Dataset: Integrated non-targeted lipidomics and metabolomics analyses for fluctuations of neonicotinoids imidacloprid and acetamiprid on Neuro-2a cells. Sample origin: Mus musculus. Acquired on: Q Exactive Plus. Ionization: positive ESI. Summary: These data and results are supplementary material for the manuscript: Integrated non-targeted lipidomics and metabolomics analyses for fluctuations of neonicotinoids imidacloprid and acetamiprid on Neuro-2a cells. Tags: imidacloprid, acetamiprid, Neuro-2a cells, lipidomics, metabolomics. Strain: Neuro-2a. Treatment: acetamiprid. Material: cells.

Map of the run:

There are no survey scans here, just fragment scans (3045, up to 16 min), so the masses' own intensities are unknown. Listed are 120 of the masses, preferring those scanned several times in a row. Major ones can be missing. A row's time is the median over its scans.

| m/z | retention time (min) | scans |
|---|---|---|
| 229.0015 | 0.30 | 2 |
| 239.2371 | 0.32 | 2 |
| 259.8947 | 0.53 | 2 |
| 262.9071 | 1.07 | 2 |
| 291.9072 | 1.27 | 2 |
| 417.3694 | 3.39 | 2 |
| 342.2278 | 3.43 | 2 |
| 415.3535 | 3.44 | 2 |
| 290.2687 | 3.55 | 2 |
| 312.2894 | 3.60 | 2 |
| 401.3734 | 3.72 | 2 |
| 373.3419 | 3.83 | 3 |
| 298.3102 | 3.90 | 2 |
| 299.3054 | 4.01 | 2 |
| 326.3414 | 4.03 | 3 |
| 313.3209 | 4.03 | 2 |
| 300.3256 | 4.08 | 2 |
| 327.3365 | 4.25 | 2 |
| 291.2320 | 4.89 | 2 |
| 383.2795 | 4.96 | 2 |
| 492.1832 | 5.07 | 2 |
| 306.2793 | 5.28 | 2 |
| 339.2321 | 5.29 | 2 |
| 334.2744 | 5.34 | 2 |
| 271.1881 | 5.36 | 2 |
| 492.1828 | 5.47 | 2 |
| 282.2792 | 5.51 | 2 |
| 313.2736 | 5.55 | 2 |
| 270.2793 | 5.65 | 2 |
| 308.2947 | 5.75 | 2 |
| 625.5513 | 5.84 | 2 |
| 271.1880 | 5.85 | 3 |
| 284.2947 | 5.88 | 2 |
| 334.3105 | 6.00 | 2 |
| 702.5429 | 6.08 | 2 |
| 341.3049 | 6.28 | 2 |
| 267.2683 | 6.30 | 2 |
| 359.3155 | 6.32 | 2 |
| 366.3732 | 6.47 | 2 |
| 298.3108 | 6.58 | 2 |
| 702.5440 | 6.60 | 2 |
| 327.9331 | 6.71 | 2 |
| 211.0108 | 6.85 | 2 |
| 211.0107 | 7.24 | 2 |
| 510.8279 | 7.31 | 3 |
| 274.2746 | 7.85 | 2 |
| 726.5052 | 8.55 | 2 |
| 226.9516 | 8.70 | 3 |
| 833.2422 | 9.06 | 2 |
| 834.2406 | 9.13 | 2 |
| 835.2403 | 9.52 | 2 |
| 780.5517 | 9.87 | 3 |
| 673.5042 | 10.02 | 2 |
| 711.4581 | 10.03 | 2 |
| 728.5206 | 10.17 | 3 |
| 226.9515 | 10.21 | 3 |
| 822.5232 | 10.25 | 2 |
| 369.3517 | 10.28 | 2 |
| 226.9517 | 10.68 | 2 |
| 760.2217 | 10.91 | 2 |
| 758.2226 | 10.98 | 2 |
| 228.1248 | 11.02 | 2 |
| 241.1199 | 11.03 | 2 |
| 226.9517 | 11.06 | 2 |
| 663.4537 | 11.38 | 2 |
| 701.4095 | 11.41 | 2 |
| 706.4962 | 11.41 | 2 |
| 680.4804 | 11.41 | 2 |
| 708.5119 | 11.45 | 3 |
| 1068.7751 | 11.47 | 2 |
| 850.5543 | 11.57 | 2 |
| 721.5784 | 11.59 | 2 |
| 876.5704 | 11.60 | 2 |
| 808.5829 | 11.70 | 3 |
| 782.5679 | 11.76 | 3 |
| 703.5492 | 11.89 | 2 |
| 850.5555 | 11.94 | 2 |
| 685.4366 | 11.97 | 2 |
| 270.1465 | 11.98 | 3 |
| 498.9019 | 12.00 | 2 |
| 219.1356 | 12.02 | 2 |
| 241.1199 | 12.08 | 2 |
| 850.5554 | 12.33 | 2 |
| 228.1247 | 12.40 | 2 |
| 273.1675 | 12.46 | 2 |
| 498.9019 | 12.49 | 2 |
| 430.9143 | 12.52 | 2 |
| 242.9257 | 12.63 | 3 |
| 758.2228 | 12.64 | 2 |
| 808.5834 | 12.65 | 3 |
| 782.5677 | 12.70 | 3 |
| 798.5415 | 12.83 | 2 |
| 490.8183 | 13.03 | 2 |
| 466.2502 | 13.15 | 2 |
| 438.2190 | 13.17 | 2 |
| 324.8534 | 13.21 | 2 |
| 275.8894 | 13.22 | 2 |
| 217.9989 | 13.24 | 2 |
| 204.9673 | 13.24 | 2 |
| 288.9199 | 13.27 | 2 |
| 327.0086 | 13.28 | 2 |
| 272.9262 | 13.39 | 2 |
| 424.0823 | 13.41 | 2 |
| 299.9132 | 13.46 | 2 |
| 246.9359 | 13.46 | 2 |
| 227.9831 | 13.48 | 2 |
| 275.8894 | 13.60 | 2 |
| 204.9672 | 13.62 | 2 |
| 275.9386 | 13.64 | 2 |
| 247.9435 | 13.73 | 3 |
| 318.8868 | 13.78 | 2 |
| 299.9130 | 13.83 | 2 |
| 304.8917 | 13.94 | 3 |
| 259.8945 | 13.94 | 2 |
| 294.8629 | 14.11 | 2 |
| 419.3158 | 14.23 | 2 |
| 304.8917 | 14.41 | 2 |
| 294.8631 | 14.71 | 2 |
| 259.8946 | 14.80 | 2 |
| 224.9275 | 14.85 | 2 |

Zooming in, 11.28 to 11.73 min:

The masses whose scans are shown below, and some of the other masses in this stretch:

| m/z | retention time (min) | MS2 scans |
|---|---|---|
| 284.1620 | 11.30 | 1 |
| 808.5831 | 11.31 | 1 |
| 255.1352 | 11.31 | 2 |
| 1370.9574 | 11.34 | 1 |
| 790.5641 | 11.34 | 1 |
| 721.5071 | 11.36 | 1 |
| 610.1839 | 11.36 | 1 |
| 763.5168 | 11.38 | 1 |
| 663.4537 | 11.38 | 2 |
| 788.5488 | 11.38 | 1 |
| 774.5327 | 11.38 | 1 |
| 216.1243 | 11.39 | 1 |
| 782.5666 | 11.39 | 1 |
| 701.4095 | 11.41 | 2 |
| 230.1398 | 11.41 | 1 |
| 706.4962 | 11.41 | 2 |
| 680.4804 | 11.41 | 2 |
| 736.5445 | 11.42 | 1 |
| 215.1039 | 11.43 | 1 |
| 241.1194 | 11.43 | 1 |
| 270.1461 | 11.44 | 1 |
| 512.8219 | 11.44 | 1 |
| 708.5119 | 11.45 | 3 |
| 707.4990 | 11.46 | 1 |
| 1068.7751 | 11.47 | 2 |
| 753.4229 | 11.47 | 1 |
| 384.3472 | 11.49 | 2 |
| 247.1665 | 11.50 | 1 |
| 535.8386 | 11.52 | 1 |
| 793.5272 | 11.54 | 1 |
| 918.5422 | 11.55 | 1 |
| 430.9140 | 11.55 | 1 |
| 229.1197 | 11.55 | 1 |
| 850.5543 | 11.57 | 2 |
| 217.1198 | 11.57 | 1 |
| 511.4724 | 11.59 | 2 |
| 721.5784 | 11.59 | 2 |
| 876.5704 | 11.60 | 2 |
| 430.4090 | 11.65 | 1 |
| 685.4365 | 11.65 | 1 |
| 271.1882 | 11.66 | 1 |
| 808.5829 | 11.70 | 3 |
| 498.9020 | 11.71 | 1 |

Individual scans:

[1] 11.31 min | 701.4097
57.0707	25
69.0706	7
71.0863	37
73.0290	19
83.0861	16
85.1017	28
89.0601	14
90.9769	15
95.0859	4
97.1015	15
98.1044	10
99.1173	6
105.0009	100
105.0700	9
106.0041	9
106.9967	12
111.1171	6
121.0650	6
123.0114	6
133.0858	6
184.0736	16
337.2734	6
Tentative composition C42H63KO4P+. Another ion of the same compound would help confirm this.

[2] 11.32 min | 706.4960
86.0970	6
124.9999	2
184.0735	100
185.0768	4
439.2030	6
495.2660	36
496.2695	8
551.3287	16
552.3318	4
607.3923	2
Formula candidates: C44H69NO4P+ 0.17. Low-mass fragments fit 86.0970 C5H12N+.

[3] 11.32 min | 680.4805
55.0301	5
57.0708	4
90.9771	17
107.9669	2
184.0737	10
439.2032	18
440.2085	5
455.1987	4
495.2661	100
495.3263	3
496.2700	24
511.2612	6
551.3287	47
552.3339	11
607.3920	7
[M+NH4]+ of C42H63O4P; a weak lead is Tris(2,4-di-tert-butylphenyl)phosphate, CC(C)(C)c1ccc(OP(=O)(Oc2ccc(C(C)(C)C)cc2C(C)(C)C)Oc2ccc(C(C)(C)C)cc2C(C)(C)C)c(C(C)(C)C)c1 or something close to it. Confidence 0.65.
Ranked candidates for C42H63O4P [M+NH4]+:
  Tris(2,4-di-tert-butylphenyl)phosphate, CC(C)(C)c1ccc(OP(=O)(Oc2ccc(C(C)(C)C)cc2C(C)(C)C)Oc2ccc(C(C)(C)C)cc2C(C)(C)C)c(C(C)(C)C)c1: 0.43
  tris(3,5-ditert-butylphenyl) phosphate, CC(C)(C)c1cc(OP(=O)(Oc2cc(C(C)(C)C)cc(C(C)(C)C)c2)Oc2cc(C(C)(C)C)cc(C(C)(C)C)c2)cc(C(C)(C)C)c1: 0.05
  not listed: 0.52
Peak formulas, by exact mass:
  57.0708: C4H9+
  184.0737: C5H15NO4P+
  439.2032: C26H32O4P+
  495.2661: C30H40O4P+
  551.3287: C34H48O4P+
  607.3920: C38H56O4P+ (C4H11N lost)

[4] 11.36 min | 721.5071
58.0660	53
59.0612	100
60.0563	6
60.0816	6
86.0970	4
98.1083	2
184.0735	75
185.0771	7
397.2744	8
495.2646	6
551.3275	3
Low-mass fragments fit 60.0816 C3H10N+, 59.0612 C2H7N2+, 58.0660 C3H8N+.

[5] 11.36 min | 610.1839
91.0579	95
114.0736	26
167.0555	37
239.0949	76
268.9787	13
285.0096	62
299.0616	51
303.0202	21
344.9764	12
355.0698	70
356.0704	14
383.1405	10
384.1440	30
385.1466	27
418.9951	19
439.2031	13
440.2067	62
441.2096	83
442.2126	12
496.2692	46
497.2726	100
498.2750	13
Reads as siloxane background ion. Confidence 0.95.

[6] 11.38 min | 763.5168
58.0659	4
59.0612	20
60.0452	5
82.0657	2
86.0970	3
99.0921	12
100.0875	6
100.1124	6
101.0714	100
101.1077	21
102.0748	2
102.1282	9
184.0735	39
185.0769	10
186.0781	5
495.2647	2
Low-mass fragments fit 102.1282 C6H16N+, 101.1077 C5H13N2+, 101.0714 C4H9N2O+, 100.1124 C6H14N+, 100.0875 C4H10N3+, 99.0921 C5H11N2+, 60.0452 C2H6NO+, 59.0612 C2H7N2+.

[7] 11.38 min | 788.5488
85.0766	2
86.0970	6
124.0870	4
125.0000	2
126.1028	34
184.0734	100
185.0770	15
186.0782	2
Low-mass fragments fit 126.1028 C6H12N3+, 86.0970 C5H12N+.

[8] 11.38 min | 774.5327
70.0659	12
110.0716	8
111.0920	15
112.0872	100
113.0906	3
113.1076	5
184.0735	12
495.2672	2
Low-mass fragments fit 113.1076 C6H13N2+, 112.0872 C5H10N3+, 111.0920 C6H11N2+, 110.0716 C5H8N3+, 70.0659 C4H8N+.

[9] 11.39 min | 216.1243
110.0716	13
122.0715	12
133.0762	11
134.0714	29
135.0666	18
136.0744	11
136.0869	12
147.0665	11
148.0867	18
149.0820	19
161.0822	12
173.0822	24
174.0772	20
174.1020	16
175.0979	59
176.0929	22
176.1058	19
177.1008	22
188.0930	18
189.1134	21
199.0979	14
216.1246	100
Tentative composition C11H14N5+. Confidence 0.53.
Peak formulas, by exact mass:
  110.0716: C5H8N3+
  122.0715: C6H8N3+ (C5H6N2 lost)
  133.0762: C8H9N2+ (C3H5N3 lost)
  134.0714: C7H8N3+ (C4H6N2 lost)
  135.0666: C6H7N4+ (C5H7N lost)
  136.0744: C6H8N4+•
  136.0869: C7H10N3+ (C4H4N2 lost)
  147.0665: C7H7N4+ (C4H7N lost)
  148.0867: C8H10N3+ (C3H4N2 lost)
  149.0820: C7H9N4+ (C4H5N lost)
  161.0822: C8H9N4+ (C3H5N lost)
  173.0822: C9H9N4+ (C2H5N lost)
  174.0772: C8H8N5+ (C3H6 lost)
  175.0979: C9H11N4+ (C2H3N lost)
  176.0929: C8H10N5+ (C3H4 lost)
  176.1058: C9H12N4+•
  177.1008: C8H11N5+•
  188.0930: C9H10N5+ (C2H4 lost)
  189.1134: C10H13N4+ (HCN lost)
  199.0979: C11H11N4+ (NH3 lost)
  216.1246: C11H14N5+ precursor

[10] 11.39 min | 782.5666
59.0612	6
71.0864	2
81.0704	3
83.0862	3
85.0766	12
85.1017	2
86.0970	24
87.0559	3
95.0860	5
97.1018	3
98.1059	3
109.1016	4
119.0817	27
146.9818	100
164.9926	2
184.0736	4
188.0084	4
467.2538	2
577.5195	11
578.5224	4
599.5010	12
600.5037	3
Lipid PC 34:1 (C42H82NO8P, [M+Na]+); chains and positions are not fixed. Confidence 0.91.
Peak formulas, by exact mass:
  86.0970: C5H12N+
  95.0860: C7H11+
  146.9818: C2H5NaO4P+
  599.5010: C37H68NaO4+

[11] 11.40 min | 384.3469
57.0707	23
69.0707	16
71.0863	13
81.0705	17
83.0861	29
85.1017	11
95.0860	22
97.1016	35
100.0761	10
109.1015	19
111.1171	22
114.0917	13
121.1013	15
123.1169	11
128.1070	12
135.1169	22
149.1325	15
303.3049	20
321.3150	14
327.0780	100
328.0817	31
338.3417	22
Likely formula C23H45NO3 ([M+H]+, ion C23H46NO3+). Confidence 0.82.
Peak formulas, by exact mass:
  57.0707: C4H9+
  69.0707: C5H9+
  71.0863: C5H11+
  81.0705: C6H9+
  83.0861: C6H11+
  85.1017: C6H13+
  95.0860: C7H11+
  97.1016: C7H13+
  100.0761: C5H10NO+
  109.1015: C8H13+
  111.1171: C8H15+
  114.0917: C6H12NO+
  121.1013: C9H13+
  123.1169: C9H15+
  128.1070: C7H14NO+
  135.1169: C10H15+
  149.1325: C11H17+
  303.3049: C22H39+
  321.3150: C22H41O+ (CH5NO2 lost)
  338.3417: C22H44NO+ (CH2O2 lost)

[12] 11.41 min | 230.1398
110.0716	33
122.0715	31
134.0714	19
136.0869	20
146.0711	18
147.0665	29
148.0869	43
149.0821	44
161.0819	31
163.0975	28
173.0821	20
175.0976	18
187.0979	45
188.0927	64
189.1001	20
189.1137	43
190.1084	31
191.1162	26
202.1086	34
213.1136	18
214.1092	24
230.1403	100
Tentative composition C12H16N5+. This spectrum alone may not be enough to confirm it. Confidence 0.81.
Peak formulas, by exact mass:
  110.0716: C5H8N3+
  122.0715: C6H8N3+
  134.0714: C7H8N3+ (C5H8N2 lost)
  136.0869: C7H10N3+ (C5H6N2 lost)
  146.0711: C8H8N3+ (C4H8N2 lost)
  147.0665: C7H7N4+ (C5H9N lost)
  148.0869: C8H10N3+ (C4H6N2 lost)
  149.0821: C7H9N4+ (C5H7N lost)
  161.0819: C8H9N4+ (C4H7N lost)
  163.0975: C8H11N4+ (C4H5N lost)
  173.0821: C9H9N4+ (C3H7N lost)
  175.0976: C9H11N4+ (C3H5N lost)
  187.0979: C10H11N4+ (C2H5N lost)
  188.0927: C9H10N5+ (C3H6 lost)
  189.1137: C10H13N4+ (C2H3N lost)
  190.1084: C9H12N5+ (C3H4 lost)
  191.1162: C9H13N5+•
  202.1086: C10H12N5+ (C2H4 lost)
  213.1136: C12H13N4+ (NH3 lost)
  214.1092: C11H12N5+ (CH4 lost)
  230.1403: C12H16N5+ precursor

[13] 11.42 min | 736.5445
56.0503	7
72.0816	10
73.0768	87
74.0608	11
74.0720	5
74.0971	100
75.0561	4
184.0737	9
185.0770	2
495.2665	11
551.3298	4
Low-mass fragments fit 74.0971 C4H12N+, 74.0608 C3H8NO+, 73.0768 C3H9N2+, 72.0816 C4H10N+, 56.0503 C3H6N+.

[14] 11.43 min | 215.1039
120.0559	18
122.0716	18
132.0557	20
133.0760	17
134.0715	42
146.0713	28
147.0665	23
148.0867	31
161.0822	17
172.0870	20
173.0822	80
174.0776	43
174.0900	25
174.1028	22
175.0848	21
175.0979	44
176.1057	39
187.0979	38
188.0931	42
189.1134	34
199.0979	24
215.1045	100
Tentative composition C10H11N6+. This spectrum alone may not be enough to confirm it. Confidence 0.84.
Peak formulas, by exact mass:
  120.0559: C6H6N3+ (C4H5N3 lost)
  122.0716: C6H8N3+ (C4H3N3 lost)
  132.0557: C7H6N3+ (C3H5N3 lost)
  133.0760: C8H9N2+ (C2H2N4 lost)
  134.0715: C7H8N3+ (C3H3N3 lost)
  146.0713: C8H8N3+ (C2H3N3 lost)
  147.0665: C7H7N4+ (C3H4N2 lost)
  148.0867: C8H10N3+ (C2HN3 lost)
  161.0822: C8H9N4+ (C2H2N2 lost)
  173.0822: C9H9N4+ (CH2N2 lost)
  174.0776: C8H8N5+ (C2H3N lost)
  174.0900: C9H10N4+•
  175.0979: C9H11N4+ (CN2 lost)
  188.0931: C9H10N5+ (HCN lost)
  215.1045: C10H11N6+ precursor

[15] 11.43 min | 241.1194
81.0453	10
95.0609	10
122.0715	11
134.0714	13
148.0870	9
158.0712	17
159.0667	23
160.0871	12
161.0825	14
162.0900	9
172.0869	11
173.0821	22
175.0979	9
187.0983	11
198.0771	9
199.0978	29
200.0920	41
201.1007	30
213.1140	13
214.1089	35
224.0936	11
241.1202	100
Precursor loses NH3 to 224.0936, HCN to 214.1089, C6H10O4 to 95.0609. Low-mass fragments fit 172.0869 C10H10N3+, 161.0825 C8H9N4+, 160.0871 C9H10N3+, 159.0667 C8H7N4+, 158.0712 C9H8N3+, 134.0714 C7H8N3+, 122.0715 C6H8N3+, 95.0609 C5H7N2+, 81.0453 C4H5N2+.

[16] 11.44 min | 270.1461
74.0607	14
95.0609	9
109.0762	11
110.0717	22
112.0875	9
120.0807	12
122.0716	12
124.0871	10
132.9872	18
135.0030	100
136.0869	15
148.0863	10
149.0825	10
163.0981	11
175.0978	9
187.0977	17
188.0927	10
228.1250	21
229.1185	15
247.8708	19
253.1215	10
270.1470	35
Low-mass fragments fit 163.0981 C8H11N4+, 149.0825 C7H9N4+, 136.0869 C7H10N3+, 124.0871 C6H10N3+, 122.0716 C6H8N3+, 120.0807 C8H10N+, 112.0875 C5H10N3+, 110.0717 C5H8N3+, 109.0762 C6H9N2+, 95.0609 C5H7N2+, 74.0607 C3H8NO+.

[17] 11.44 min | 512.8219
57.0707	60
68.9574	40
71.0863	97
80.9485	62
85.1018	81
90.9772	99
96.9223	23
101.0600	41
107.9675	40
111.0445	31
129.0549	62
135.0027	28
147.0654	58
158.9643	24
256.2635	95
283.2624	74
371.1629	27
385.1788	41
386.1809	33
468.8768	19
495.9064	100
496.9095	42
Low-mass fragments fit 129.0549 C6H9O3+, 111.0445 C6H7O2+, 101.0600 C5H9O2+, 85.1018 C6H13+, 71.0863 C5H11+, 57.0707 C4H9+.

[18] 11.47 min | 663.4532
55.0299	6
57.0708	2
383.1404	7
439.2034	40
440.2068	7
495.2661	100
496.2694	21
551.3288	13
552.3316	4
Comes out with scan 3, and together they fit one molecule, C42H63O4P, as [M+NH4]+ there and [M+H]+ here. Likely Tris(2,4-di-tert-butylphenyl)phosphate, CC(C)(C)c1ccc(OP(=O)(Oc2ccc(C(C)(C)C)cc2C(C)(C)C)Oc2ccc(C(C)(C)C)cc2C(C)(C)C)c(C(C)(C)C)c1 (C42H63O4P, [M+H]+). Confidence 0.82. Likely class: Organic phosphoric acids and derivatives.
Ranked candidates for C42H63O4P [M+H]+:
  Tris(2,4-di-tert-butylphenyl)phosphate, CC(C)(C)c1ccc(OP(=O)(Oc2ccc(C(C)(C)C)cc2C(C)(C)C)Oc2ccc(C(C)(C)C)cc2C(C)(C)C)c(C(C)(C)C)c1: 0.82
  not listed: 0.18
Peak formulas, by exact mass:
  383.1404: C22H24O4P+
  439.2034: C26H32O4P+
  495.2661: C30H40O4P+
  551.3288: C34H48O4P+

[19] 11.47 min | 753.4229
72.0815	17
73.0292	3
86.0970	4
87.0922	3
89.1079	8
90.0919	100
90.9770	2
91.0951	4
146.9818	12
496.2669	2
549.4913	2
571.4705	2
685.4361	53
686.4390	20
Low-mass fragments fit 90.0919 C4H12NO+, 89.1079 C4H13N2+, 72.0815 C4H10N+.

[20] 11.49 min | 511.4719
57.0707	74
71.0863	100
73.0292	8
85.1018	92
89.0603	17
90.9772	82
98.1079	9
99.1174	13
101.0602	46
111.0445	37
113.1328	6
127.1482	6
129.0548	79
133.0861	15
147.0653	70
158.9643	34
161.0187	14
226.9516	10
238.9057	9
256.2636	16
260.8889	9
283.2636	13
Tentative composition C32H63O4+. This spectrum alone may not be enough to confirm it. Confidence 0.58.
Peak formulas, by exact mass:
  57.0707: C4H9+
  71.0863: C5H11+
  73.0292: C3H5O2+
  85.1018: C6H13+
  99.1174: C7H15+
  101.0602: C5H9O2+
  111.0445: C6H7O2+
  113.1328: C8H17+
  127.1482: C9H19+
  129.0548: C6H9O3+
  147.0653: C6H11O4+
  283.2636: C18H35O2+

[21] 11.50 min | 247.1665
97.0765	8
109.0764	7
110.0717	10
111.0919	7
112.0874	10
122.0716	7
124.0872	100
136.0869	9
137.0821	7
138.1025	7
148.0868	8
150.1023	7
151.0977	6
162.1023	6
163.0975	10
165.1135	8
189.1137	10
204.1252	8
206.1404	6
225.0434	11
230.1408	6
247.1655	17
Tentative composition C12H19N6+. A better scan would help confirm this. Confidence 0.78.
Peak formulas, by exact mass:
  97.0765: C5H9N2+
  109.0764: C6H9N2+
  110.0717: C5H8N3+
  111.0919: C6H11N2+
  112.0874: C5H10N3+
  122.0716: C6H8N3+
  124.0872: C6H10N3+
  136.0869: C7H10N3+
  137.0821: C6H9N4+
  138.1025: C7H12N3+
  148.0868: C8H10N3+ (C4H9N3 lost)
  150.1023: C8H12N3+ (C4H7N3 lost)
  151.0977: C7H11N4+ (C5H8N2 lost)
  162.1023: C9H12N3+ (C3H7N3 lost)
  163.0975: C8H11N4+ (C4H8N2 lost)
  165.1135: C8H13N4+ (C4H6N2 lost)
  189.1137: C10H13N4+ (C2H6N2 lost)
  204.1252: C10H14N5+ (C2H5N lost)
  206.1404: C10H16N5+ (C2H3N lost)
  230.1408: C12H16N5+ (NH3 lost)
  247.1655: C12H19N6+ precursor

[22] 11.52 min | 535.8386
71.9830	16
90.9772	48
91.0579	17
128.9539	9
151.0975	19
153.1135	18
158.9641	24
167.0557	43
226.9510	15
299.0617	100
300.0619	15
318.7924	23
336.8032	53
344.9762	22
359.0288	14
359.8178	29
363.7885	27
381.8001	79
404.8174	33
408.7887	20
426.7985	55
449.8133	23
Reads as inorganic or metal-containing ion. Confidence 0.80.

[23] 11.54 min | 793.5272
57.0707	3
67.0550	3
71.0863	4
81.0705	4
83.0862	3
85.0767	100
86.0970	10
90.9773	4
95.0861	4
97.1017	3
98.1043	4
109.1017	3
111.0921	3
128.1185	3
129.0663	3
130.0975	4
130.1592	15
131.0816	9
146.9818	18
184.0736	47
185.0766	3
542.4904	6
Low-mass fragments fit 131.0816 C5H11N2O2+, 130.1592 C8H20N+, 86.0970 C5H12N+, 85.0767 C4H9N2+.

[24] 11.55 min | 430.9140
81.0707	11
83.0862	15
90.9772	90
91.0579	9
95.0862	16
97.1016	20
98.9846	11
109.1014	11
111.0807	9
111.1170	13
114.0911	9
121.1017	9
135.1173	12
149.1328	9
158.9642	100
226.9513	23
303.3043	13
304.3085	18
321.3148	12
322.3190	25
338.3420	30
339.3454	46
Reads as salt cluster ion. A better scan would help confirm this. Confidence 0.83.

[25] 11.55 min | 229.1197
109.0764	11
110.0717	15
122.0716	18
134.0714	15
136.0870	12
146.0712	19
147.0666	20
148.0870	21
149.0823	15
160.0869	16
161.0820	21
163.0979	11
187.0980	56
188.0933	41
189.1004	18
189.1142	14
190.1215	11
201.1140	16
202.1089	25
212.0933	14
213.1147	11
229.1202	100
Tentative composition C11H13N6+. This spectrum alone may not be enough to confirm it. Confidence 0.74.
Peak formulas, by exact mass:
  109.0764: C6H9N2+
  110.0717: C5H8N3+
  122.0716: C6H8N3+
  134.0714: C7H8N3+ (C4H5N3 lost)
  136.0870: C7H10N3+ (C4H3N3 lost)
  146.0712: C8H8N3+ (C3H5N3 lost)
  147.0666: C7H7N4+ (C4H6N2 lost)
  148.0870: C8H10N3+ (C3H3N3 lost)
  149.0823: C7H9N4+ (C4H4N2 lost)
  160.0869: C9H10N3+ (C2H3N3 lost)
  161.0820: C8H9N4+ (C3H4N2 lost)
  163.0979: C8H11N4+ (C3H2N2 lost)
  187.0980: C10H11N4+ (CH2N2 lost)
  188.0933: C9H10N5+ (C2H3N lost)
  189.1142: C10H13N4+ (CN2 lost)
  202.1089: C10H12N5+ (HCN lost)
  212.0933: C11H10N5+ (NH3 lost)
  229.1202: C11H13N6+ precursor

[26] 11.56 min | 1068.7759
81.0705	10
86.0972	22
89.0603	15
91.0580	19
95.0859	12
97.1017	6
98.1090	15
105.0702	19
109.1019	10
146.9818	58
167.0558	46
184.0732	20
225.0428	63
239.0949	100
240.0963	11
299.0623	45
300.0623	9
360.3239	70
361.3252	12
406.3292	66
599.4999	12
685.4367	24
Low-mass fragments fit 109.1019 C8H13+, 105.0702 C8H9+, 97.1017 C7H13+, 95.0859 C7H11+, 89.0603 C4H9O2+, 86.0972 C5H12N+, 81.0705 C6H9+.

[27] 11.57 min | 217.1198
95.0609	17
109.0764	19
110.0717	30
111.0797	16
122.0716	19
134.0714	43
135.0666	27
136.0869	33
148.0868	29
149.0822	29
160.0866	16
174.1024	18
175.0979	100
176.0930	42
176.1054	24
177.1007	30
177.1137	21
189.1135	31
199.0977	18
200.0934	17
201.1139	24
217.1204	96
Tentative composition C10H13N6+. A better scan would help confirm this. Confidence 0.88.
Peak formulas, by exact mass:
  95.0609: C5H7N2+
  109.0764: C6H9N2+
  110.0717: C5H8N3+
  122.0716: C6H8N3+ (C4H5N3 lost)
  134.0714: C7H8N3+ (C3H5N3 lost)
  135.0666: C6H7N4+ (C4H6N2 lost)
  136.0869: C7H10N3+ (C3H3N3 lost)
  148.0868: C8H10N3+ (C2H3N3 lost)
  149.0822: C7H9N4+ (C3H4N2 lost)
  160.0866: C9H10N3+ (CH3N3 lost)
  175.0979: C9H11N4+ (CH2N2 lost)
  176.0930: C8H10N5+ (C2H3N lost)
  176.1054: C9H12N4+•
  177.1007: C8H11N5+•
  200.0934: C10H10N5+ (NH3 lost)
  217.1204: C10H13N6+ precursor

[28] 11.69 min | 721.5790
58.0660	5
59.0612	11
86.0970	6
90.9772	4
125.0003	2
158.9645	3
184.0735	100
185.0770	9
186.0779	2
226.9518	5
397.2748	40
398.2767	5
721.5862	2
Low-mass fragments fit 86.0970 C5H12N+, 59.0612 C2H7N2+, 58.0660 C3H8N+.

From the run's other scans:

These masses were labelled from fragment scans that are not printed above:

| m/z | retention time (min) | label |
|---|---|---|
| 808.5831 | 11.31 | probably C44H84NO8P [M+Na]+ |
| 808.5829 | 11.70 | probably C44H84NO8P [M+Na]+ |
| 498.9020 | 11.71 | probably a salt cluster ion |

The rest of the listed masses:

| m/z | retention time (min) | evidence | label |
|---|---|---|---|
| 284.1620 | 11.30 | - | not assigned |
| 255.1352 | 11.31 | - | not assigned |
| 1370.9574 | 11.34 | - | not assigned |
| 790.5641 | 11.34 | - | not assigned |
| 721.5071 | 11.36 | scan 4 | not assigned |
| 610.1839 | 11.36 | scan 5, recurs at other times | probably a siloxane background ion (perhaps background, or a peak's tail) |
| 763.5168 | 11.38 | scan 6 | not assigned |
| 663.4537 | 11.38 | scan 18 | likely Tris(2,4-di-tert-butylphenyl)phosphate, C42H63O4P [M+H]+, usually a lab contaminant |
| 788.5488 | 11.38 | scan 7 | not assigned |
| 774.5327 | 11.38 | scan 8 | not assigned |
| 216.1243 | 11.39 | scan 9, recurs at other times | tentatively C11H14N5+ (perhaps background, or a peak's tail) |
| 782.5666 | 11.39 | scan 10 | PC 34:1, C42H82NO8P [M+Na]+ |
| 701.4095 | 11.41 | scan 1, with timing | probably [M+K]+ of the molecule that gives 663.4537 (likely Tris(2,4-di-tert-butylphenyl)phosphate), usually a lab contaminant |
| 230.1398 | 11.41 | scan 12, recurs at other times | tentatively C12H16N5+ (perhaps background, or a peak's tail) |
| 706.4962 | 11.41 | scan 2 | not assigned |
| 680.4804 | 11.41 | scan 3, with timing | probably [M+NH4]+ of the molecule that gives 663.4537 (likely Tris(2,4-di-tert-butylphenyl)phosphate), usually a lab contaminant |
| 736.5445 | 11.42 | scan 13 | not assigned |
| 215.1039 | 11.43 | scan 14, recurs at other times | tentatively C10H11N6+ (perhaps background, or a peak's tail) |
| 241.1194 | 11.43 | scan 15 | not assigned |
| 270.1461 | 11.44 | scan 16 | not assigned |
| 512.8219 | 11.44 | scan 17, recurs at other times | not assigned (perhaps background, or a peak's tail) |
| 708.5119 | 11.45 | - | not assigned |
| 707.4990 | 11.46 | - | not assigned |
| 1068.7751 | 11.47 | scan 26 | not assigned |
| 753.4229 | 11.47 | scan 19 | not assigned |
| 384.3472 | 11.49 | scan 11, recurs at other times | probably C23H45NO3 [M+H]+ (perhaps background, or a peak's tail) |
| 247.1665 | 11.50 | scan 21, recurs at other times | tentatively C12H19N6+ (perhaps background, or a peak's tail) |
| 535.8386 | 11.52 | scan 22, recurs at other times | probably an inorganic or metal-containing ion (perhaps background, or a peak's tail) |
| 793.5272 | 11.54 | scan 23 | not assigned |
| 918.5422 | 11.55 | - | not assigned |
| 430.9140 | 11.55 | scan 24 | probably a salt cluster ion |
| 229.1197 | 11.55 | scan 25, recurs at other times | tentatively C11H13N6+ (perhaps background, or a peak's tail) |
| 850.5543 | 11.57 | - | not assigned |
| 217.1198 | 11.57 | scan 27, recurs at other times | tentatively C10H13N6+ (perhaps background, or a peak's tail) |
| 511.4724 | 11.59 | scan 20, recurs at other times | tentatively C32H63O4+ (perhaps background, or a peak's tail) |
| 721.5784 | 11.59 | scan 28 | not assigned |
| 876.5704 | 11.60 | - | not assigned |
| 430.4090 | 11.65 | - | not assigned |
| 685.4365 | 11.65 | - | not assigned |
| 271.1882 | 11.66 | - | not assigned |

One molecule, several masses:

- At 11.38 min, 3 masses probably come from one molecule, likely Tris(2,4-di-tert-butylphenyl)phosphate (C42H63O4P), usually a lab contaminant: 663.4537 [M+H]+, 680.4804 [M+NH4]+ and 701.4095 [M+K]+.